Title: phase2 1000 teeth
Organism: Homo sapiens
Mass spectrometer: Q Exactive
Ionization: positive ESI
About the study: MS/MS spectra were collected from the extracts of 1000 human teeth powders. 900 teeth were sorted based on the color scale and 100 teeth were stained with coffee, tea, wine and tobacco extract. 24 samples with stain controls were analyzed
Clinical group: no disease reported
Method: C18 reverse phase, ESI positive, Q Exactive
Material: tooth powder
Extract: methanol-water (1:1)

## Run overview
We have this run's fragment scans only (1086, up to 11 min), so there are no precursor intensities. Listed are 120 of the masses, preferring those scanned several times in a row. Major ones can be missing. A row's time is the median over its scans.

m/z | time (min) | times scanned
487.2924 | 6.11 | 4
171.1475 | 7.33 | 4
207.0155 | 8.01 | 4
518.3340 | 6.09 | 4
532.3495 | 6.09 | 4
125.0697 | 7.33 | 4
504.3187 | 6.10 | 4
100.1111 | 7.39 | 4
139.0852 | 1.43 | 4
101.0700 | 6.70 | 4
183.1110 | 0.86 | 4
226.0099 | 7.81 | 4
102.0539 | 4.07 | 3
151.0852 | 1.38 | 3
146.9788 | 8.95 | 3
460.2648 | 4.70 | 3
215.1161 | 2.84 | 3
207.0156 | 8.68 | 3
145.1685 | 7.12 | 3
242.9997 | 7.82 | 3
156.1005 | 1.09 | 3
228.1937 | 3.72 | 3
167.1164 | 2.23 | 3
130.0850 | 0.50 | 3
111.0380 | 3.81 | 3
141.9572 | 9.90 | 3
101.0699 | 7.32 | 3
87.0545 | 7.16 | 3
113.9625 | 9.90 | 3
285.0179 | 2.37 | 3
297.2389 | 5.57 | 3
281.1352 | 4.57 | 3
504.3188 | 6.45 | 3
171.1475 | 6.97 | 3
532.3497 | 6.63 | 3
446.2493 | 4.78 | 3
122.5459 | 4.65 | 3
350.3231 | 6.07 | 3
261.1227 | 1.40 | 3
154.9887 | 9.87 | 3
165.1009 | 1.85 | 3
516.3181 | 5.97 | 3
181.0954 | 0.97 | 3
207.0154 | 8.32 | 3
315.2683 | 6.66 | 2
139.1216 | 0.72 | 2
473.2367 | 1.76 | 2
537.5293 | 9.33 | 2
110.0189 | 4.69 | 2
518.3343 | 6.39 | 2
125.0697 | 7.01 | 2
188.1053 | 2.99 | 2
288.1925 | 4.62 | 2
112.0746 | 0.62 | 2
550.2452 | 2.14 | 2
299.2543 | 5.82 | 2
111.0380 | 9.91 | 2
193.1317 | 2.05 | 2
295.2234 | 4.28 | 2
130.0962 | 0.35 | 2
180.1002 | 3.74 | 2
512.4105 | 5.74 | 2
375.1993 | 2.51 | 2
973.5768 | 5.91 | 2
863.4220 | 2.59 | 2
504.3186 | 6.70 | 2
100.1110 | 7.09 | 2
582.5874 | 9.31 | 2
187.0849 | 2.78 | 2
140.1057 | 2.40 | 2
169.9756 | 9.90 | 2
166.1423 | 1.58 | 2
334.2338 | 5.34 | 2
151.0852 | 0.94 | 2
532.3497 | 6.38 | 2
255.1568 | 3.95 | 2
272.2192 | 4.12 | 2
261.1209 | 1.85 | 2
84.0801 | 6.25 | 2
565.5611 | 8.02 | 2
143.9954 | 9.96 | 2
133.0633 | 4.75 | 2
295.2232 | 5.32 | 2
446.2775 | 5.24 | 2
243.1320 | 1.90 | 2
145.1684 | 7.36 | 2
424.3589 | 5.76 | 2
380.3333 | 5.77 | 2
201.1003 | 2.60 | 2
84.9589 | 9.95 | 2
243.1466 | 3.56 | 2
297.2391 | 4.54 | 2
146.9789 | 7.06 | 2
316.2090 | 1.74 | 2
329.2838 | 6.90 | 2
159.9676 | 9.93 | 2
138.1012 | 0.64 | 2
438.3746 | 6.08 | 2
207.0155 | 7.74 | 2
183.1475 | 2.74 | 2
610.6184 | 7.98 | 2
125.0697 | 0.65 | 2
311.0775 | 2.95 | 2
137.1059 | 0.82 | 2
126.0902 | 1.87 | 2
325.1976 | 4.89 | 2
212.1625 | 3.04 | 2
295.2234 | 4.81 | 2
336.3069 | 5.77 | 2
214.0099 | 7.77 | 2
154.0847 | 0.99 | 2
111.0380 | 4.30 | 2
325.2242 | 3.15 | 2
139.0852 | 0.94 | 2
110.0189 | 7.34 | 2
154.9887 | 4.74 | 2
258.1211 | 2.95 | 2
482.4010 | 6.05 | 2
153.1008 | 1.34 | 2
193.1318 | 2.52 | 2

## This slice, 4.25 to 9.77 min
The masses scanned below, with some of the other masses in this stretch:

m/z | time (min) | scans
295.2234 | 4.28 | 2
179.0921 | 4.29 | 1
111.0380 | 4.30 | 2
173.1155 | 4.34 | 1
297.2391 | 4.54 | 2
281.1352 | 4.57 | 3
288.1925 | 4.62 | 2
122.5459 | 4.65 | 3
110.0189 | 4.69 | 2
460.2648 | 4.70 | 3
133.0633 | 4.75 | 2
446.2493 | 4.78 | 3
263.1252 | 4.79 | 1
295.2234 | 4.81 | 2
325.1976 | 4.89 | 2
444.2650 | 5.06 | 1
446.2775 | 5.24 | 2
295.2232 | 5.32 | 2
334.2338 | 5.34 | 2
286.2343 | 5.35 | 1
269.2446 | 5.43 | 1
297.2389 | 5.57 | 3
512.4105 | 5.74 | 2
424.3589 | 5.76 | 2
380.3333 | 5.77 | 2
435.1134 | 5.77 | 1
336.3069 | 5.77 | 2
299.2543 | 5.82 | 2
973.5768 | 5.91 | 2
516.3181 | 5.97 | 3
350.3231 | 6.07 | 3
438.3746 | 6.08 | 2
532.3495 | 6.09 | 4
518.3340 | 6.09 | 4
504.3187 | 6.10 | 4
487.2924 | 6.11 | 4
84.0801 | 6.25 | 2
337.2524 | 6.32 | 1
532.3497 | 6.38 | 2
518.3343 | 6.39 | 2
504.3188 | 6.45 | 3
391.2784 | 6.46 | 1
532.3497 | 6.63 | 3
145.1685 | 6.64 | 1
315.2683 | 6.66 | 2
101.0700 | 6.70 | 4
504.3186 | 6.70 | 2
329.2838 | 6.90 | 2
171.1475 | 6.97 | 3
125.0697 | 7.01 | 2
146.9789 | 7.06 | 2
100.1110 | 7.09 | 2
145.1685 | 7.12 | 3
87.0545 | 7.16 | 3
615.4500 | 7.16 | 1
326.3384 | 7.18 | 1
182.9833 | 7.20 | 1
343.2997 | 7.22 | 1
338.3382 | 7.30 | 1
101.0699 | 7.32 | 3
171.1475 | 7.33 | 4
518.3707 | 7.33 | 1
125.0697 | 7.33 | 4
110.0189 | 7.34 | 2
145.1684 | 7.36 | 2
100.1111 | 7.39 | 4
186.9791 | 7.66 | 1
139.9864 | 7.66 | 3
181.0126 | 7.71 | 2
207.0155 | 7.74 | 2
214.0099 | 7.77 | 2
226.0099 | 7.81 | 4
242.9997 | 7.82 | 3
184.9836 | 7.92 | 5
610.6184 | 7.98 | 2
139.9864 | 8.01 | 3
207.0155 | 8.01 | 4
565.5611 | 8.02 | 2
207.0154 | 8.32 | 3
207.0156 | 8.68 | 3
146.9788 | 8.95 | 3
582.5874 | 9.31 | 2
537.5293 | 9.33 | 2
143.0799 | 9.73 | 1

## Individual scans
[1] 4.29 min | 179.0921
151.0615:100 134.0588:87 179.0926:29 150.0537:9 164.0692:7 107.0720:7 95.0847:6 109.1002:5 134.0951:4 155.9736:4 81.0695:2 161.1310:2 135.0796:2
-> Losses from the precursor: C2H4 to 151.0615.

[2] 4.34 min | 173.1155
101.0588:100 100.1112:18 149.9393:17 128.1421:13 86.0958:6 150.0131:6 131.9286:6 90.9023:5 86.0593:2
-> Composition C9H17O3+; not identified further. This scan alone may not settle the call.
Assigned peaks:
  101.0588 C5H9O2+ (C4H8O lost)

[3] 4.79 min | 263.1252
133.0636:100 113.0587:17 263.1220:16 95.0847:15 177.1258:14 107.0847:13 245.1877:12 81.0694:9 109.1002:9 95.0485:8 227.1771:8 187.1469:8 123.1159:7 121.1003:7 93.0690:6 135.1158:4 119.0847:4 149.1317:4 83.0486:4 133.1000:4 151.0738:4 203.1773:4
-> Composition C15H19O4+; not identified further. This scan alone may not settle the call.
Assigned peaks:
  177.1258 C12H17O+ (C3H2O3 lost)
  149.1317 C11H17+
  135.1158 C10H15+
  133.1000 C10H13+
  133.0636 C9H9O+
  123.1159 C9H15+
  121.1003 C9H13+
  119.0847 C9H11+
  113.0587 C6H9O2+
  109.1002 C8H13+
  107.0847 C8H11+
  95.0847 C7H11+
  95.0485 C6H7O+
  93.0690 C7H9+
  83.0486 C5H7O+
  81.0694 C6H9+

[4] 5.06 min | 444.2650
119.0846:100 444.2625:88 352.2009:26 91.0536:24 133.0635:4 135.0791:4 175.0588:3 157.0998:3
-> By mass alone: 119.0846 C9H11+, 91.0536 C7H7+. Commonly read as 91.0536 (benzyl or tropylium), though other structures fit. Formula candidates: C23H43NO3PS+, score 0.10.

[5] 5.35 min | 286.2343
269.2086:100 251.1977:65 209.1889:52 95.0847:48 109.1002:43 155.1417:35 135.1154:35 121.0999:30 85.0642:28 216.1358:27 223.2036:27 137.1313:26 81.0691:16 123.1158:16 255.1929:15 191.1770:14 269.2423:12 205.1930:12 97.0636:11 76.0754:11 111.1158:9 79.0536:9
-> Tentative composition C16H32NO3+.
Assigned peaks:
  269.2086 C16H29O3+ (NH3 lost)
  255.1929 C15H27O3+ (CH5N lost)
  251.1977 C16H27O2+ (H2O + NH3 lost)
  223.2036 C15H27O+ (CH5NO2 lost)
  209.1889 C14H25O+ (C2H7NO2 lost)
  205.1930 C15H25+
  191.1770 C14H23+
  155.1417 C10H19O+
  137.1313 C10H17+
  135.1154 C10H15+
  123.1158 C9H15+
  121.0999 C9H13+
  111.1158 C8H15+
  109.1002 C8H13+
  97.0636 C6H9O+
  95.0847 C7H11+
  85.0642 C5H9O+
  81.0691 C6H9+
  79.0536 C6H7+
  76.0754 C3H10NO+

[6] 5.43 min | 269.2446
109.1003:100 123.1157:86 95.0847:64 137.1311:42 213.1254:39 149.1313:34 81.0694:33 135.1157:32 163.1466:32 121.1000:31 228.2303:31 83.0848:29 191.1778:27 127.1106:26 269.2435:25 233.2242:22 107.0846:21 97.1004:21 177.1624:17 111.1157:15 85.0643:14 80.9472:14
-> Likely formula C17H32O2 ([M+H]+, ion C17H33O2+).
Assigned peaks:
  269.2435 precursor
  233.2242 C17H29+ (2 H2O lost)
  191.1778 C14H23+
  137.1311 C10H17+
  135.1157 C10H15+
  127.1106 C8H15O+
  123.1157 C9H15+
  121.1000 C9H13+
  111.1157 C8H15+
  109.1003 C8H13+
  107.0846 C8H11+
  97.1004 C7H13+
  95.0847 C7H11+
  85.0643 C5H9O+
  83.0848 C6H11+
  81.0694 C6H9+

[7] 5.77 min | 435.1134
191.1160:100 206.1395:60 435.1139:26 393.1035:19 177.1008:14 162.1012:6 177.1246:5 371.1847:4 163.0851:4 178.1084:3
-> [M+H]+ of C18H19ClN6O5, probably CCN(CC)c1ccc(N=Nc2c(Cl)cc([N+](=O)[O-])cc2[N+](=O)[O-])c(NC(C)=O)c1. Likely class: Benzene and substituted derivatives.
Structure candidates for C18H19ClN6O5 [M+H]+, most likely first:
  CCN(CC)c1ccc(N=Nc2c(Cl)cc([N+](=O)[O-])cc2[N+](=O)[O-])c(NC(C)=O)c1 0.76
  other 0.24
Assigned peaks:
  435.1139 precursor
  393.1035 C16H18ClN6O4+ (C2H2O lost)
  206.1395 C12H18N2O+•
  191.1160 C11H15N2O+
  177.1008 C10H13N2O+
  162.1012 C9H12N3+

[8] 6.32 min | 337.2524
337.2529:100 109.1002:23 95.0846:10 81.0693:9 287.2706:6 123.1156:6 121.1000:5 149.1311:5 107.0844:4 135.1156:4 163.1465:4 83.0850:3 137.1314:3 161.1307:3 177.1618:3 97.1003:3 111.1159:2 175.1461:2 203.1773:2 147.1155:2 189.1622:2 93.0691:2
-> Formula candidates: C21H37OS+, score 0.84. Assuming C21H37OS+: fragment formulas: 287.2706 C21H35+, 203.1773 C15H23+, 189.1622 C14H21+, 177.1618 C13H21+, 175.1461 C13H19+, 163.1465 C12H19+, 161.1307 C12H17+, 149.1311 C11H17+, 147.1155 C11H15+, 137.1314 C10H17+, 135.1156 C10H15+, 123.1156 C9H15+, 121.1000 C9H13+, 111.1159 C8H15+, 109.1002 C8H13+, 107.0844 C8H11+, 97.1003 C7H13+, 95.0846 C7H11+, 93.0691 C7H9+, 83.0850 C6H11+, 81.0693 C6H9+.

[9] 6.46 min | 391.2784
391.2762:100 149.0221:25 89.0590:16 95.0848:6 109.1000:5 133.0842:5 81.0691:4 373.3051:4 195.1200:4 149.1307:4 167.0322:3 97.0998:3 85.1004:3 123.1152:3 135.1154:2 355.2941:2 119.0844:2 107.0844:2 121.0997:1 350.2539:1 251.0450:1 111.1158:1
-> Tentative composition C22H40NaO4+. This scan alone may not settle the call.
Assigned peaks:
  391.2762 precursor
  149.1307 C11H17+
  135.1154 C10H15+
  123.1152 C9H15+
  121.0997 C9H13+
  119.0844 C9H11+
  111.1158 C8H15+
  109.1000 C8H13+
  107.0844 C8H11+
  97.0998 C7H13+
  95.0848 C7H11+
  85.1004 C6H13+
  81.0691 C6H9+

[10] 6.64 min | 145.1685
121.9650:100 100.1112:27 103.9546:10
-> Tentative composition C8H21N2+. Some main peaks are unassigned, so the spectrum may be mixed.

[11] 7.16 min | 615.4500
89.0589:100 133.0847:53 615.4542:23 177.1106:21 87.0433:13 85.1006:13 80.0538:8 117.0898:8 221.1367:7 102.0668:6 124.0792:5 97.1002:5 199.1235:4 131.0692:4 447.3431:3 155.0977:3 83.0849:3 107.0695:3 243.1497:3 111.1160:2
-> By mass alone: 133.0847 C6H13O3+, 117.0898 C6H13O2+, 89.0589 C4H9O2+, 87.0433 C4H7O2+, 85.1006 C6H13+. Commonly read as 133.0847 (polyethylene glycol unit), 89.0589 (polyethylene glycol unit), though other structures fit.

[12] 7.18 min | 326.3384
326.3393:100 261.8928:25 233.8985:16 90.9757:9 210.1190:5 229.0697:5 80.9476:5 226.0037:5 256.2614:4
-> Composition C21H44NO+; not identified further. This scan alone may not settle the call.

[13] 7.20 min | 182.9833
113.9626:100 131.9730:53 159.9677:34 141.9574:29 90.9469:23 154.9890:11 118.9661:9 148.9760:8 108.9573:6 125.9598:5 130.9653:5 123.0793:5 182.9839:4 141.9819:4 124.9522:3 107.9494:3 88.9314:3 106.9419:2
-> Reads as inorganic or metal-containing ion.

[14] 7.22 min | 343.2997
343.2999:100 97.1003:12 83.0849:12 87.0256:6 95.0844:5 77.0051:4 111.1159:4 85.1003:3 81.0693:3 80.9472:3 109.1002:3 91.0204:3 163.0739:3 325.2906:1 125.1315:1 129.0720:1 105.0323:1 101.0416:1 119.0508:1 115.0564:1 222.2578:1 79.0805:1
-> Losses from the precursor: H2O to 325.2906. By mass alone: 125.1315 C9H17+, 111.1159 C8H15+, 109.1002 C8H13+, 97.1003 C7H13+, 95.0844 C7H11+, 85.1003 C6H13+, 83.0849 C6H11+, 81.0693 C6H9+. Formula candidates: C21H43OS+, score 0.32.

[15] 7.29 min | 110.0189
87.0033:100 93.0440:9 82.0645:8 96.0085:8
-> Reads as inorganic or metal-containing ion. This scan alone may not settle the call.

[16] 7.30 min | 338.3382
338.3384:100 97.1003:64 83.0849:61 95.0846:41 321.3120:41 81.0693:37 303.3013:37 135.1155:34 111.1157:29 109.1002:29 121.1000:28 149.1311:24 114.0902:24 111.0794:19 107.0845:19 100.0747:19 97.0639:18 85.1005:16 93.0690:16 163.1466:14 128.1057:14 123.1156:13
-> Likely formula C22H43NO ([M+H]+, ion C22H44NO+). Likely class: Fatty Acyls.
Assigned peaks:
  338.3384 precursor
  321.3120 C22H41O+ (NH3 lost)
  303.3013 C22H39+ (H2O + NH3 lost)
  163.1466 C12H19+
  149.1311 C11H17+
  135.1155 C10H15+
  128.1057 C7H14NO+
  123.1156 C9H15+
  121.1000 C9H13+
  114.0902 C6H12NO+
  111.1157 C8H15+
  111.0794 C7H11O+
  109.1002 C8H13+
  107.0845 C8H11+
  100.0747 C5H10NO+
  97.1003 C7H13+
  97.0639 C6H9O+
  95.0846 C7H11+
  93.0690 C7H9+
  85.1005 C6H13+
  83.0849 C6H11+
  81.0693 C6H9+

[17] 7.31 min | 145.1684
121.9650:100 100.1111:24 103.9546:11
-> Tentative composition C8H21N2+. Some main peaks are unassigned, so the spectrum may be mixed.

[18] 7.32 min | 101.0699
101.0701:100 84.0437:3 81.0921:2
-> Likely formula C4H8N2O ([M+H]+, ion C4H9N2O+). This scan alone may not settle the call.
Assigned peaks:
  101.0701 precursor
  84.0437 C4H6NO+ (NH3 lost)

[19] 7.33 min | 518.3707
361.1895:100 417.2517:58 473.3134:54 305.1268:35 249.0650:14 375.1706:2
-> Losses from the precursor: C2H7N to 473.3134. Formula candidates: C31H53NO3P+, score 0.24.

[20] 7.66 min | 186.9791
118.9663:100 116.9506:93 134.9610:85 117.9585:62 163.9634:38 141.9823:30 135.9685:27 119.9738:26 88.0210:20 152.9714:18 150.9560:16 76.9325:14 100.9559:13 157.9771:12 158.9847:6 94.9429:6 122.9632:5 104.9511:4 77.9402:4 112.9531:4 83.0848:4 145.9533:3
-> Reads as inorganic or metal-containing ion.

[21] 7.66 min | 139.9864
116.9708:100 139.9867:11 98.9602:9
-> Reads as inorganic or metal-containing ion.

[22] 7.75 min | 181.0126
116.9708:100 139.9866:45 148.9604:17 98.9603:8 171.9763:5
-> Reads as inorganic or metal-containing ion.

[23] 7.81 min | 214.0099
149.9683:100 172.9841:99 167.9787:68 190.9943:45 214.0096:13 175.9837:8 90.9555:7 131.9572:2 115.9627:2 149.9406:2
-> Reads as inorganic or metal-containing ion.

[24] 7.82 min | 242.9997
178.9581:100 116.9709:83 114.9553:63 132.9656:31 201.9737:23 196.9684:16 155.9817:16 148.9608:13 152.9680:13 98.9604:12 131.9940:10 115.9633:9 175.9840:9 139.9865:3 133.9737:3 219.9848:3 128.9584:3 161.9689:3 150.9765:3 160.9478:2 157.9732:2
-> Reads as inorganic or metal-containing ion.

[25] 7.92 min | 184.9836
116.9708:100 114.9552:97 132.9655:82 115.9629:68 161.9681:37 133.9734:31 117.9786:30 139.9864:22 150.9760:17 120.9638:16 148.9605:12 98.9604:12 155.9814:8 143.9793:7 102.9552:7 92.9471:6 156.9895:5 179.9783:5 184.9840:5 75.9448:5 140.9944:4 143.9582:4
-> Reads as inorganic or metal-containing ion.

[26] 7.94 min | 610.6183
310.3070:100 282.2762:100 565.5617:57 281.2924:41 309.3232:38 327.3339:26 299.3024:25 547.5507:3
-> Tentative composition C38H80N3O2+. This ion alone may not settle the call.
Assigned peaks:
  565.5617 C36H73N2O2+ (C2H7N lost)
  327.3339 C20H43N2O+
  310.3070 C20H40NO+
  309.3232 C20H41N2+
  299.3024 C18H39N2O+
  282.2762 C18H36NO+
  281.2924 C18H37N2+

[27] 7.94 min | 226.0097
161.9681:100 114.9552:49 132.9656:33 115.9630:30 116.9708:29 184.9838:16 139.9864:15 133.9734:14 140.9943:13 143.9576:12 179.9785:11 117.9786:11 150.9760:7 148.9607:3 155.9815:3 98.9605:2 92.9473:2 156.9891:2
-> Reads as inorganic or metal-containing ion.

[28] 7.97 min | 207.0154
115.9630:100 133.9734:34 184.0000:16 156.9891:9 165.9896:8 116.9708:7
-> Reads as inorganic or metal-containing ion. This scan alone may not settle the call.

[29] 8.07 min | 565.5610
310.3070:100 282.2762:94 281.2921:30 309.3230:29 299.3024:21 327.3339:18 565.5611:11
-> Likely N-[2-(hexadecanoylamino)ethyl]octadecanamide, CCCCCCCCCCCCCCCCCC(=O)NCCNC(=O)CCCCCCCCCCCCCCC or a close isomer (C36H72N2O2, [M+H]+). Likely class: Fatty Acyls.
Assigned peaks:
  565.5611 precursor
  327.3339 C20H43N2O+
  310.3070 C20H40NO+
  309.3230 C20H41N2+
  299.3024 C18H39N2O+
  282.2762 C18H36NO+
  281.2921 C18H37N2+

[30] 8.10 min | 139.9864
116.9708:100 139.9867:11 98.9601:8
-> Reads as inorganic or metal-containing ion. This scan alone may not settle the call.

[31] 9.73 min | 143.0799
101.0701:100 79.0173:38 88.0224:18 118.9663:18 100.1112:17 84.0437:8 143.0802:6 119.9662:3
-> Likely formula C6H10N2O2 ([M+H]+, ion C6H11N2O2+).
Assigned peaks:
  143.0802 precursor
  101.0701 C4H9N2O+ (C2H2O lost)
  84.0437 C4H6NO+ (C2H5NO lost)
  79.0173 C5H3O+

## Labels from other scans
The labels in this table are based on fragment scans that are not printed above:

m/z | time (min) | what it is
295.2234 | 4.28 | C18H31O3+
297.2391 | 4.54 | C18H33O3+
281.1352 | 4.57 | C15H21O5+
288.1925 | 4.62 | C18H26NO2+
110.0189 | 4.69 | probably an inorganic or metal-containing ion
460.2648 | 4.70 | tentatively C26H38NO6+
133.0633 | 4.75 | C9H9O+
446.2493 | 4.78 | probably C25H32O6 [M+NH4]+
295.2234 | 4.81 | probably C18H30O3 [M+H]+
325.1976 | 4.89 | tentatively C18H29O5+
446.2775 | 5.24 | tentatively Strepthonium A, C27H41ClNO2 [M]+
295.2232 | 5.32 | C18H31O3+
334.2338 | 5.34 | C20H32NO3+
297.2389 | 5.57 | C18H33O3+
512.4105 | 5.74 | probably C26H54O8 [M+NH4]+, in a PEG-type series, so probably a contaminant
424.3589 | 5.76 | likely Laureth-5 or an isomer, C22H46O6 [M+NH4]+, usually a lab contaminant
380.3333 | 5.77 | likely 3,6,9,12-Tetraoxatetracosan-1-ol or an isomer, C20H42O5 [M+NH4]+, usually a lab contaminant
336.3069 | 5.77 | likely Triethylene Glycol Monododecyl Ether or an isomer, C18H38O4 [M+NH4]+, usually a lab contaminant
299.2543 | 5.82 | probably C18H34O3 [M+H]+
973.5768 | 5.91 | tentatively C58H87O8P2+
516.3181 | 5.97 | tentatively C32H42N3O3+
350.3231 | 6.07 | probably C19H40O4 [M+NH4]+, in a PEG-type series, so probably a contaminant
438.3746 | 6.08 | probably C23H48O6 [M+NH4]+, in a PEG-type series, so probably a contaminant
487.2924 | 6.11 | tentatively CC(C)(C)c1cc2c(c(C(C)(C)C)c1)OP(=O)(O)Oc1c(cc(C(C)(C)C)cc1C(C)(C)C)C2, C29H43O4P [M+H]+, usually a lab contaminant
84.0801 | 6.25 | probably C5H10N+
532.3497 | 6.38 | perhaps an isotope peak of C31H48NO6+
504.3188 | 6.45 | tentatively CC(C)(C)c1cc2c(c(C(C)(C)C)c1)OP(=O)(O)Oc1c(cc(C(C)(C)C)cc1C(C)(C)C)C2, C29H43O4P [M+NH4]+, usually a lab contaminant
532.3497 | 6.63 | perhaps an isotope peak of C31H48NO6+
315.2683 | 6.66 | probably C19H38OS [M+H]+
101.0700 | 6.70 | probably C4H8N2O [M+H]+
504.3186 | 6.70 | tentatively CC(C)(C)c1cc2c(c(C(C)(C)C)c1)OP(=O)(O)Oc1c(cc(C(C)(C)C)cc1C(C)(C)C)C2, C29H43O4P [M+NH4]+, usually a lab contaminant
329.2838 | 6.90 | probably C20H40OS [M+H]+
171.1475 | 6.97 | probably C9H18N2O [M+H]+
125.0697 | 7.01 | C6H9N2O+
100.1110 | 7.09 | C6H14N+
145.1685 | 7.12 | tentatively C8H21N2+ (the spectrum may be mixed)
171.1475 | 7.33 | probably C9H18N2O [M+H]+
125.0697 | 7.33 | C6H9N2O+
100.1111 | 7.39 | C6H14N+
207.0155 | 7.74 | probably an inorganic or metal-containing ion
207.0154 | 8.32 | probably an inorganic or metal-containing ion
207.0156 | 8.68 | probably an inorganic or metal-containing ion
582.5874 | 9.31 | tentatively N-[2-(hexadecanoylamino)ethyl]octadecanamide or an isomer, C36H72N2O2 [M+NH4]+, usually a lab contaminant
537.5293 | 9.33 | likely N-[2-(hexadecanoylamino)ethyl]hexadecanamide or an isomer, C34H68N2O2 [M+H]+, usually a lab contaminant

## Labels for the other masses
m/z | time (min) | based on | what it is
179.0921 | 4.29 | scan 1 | no label
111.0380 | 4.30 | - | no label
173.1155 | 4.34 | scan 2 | probably C9H17O3+
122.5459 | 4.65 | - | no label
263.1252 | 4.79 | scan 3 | probably C15H19O4+
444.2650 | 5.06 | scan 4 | no label
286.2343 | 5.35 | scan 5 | tentatively C16H32NO3+
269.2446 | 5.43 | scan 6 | probably C17H32O2 [M+H]+
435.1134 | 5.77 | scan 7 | likely CCN(CC)c1ccc(N=Nc2c(Cl)cc([N+](=O)[O-])cc2[N+](=O)[O-])c(NC(C)=O)c1, C18H19ClN6O5 [M+H]+, usually a lab contaminant
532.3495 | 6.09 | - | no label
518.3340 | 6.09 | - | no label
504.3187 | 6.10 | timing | probably [M+NH4]+ of the molecule that gives 487.2924 (C29H43O4P), usually a lab contaminant
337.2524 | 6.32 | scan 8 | no label
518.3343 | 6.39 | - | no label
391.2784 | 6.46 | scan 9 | tentatively C22H40NaO4+
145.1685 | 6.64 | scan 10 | tentatively C8H21N2+ (the spectrum may be mixed)
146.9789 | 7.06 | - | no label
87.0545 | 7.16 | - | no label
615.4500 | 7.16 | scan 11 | no label
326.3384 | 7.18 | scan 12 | probably C21H44NO+
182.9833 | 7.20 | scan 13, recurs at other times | probably an inorganic or metal-containing ion (perhaps background, or a peak's tail)
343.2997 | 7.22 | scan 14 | no label
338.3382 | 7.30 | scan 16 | probably C22H43NO [M+H]+
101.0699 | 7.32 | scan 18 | probably C4H8N2O [M+H]+
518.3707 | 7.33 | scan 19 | no label
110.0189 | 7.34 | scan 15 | probably an inorganic or metal-containing ion
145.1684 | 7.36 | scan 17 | tentatively C8H21N2+ (the spectrum may be mixed)
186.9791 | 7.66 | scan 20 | probably an inorganic or metal-containing ion
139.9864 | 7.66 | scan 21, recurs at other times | probably an inorganic or metal-containing ion (perhaps background, or a peak's tail)
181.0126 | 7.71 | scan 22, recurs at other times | probably an inorganic or metal-containing ion (perhaps background, or a peak's tail)
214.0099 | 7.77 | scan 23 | probably an inorganic or metal-containing ion
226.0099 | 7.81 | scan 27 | probably an inorganic or metal-containing ion
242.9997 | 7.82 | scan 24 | probably an inorganic or metal-containing ion
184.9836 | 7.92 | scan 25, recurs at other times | probably an inorganic or metal-containing ion (perhaps background, or a peak's tail)
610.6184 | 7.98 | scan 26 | tentatively C38H80N3O2+
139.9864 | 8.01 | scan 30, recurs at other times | probably an inorganic or metal-containing ion (perhaps background, or a peak's tail)
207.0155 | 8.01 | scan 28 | probably an inorganic or metal-containing ion
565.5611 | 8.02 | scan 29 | likely N-[2-(hexadecanoylamino)ethyl]octadecanamide or an isomer, C36H72N2O2 [M+H]+, usually a lab contaminant
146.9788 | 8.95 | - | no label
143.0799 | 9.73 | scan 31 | probably C6H10N2O2 [M+H]+

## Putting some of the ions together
- At 6.11 min, 2 masses probably come from one molecule, tentatively CC(C)(C)c1cc2c(c(C(C)(C)C)c1)OP(=O)(O)Oc1c(cc(C(C)(C)C)cc1C(C)(C)C)C2 (C29H43O4P), usually a lab contaminant: 487.2924 [M+H]+ and 504.3187 [M+NH4]+.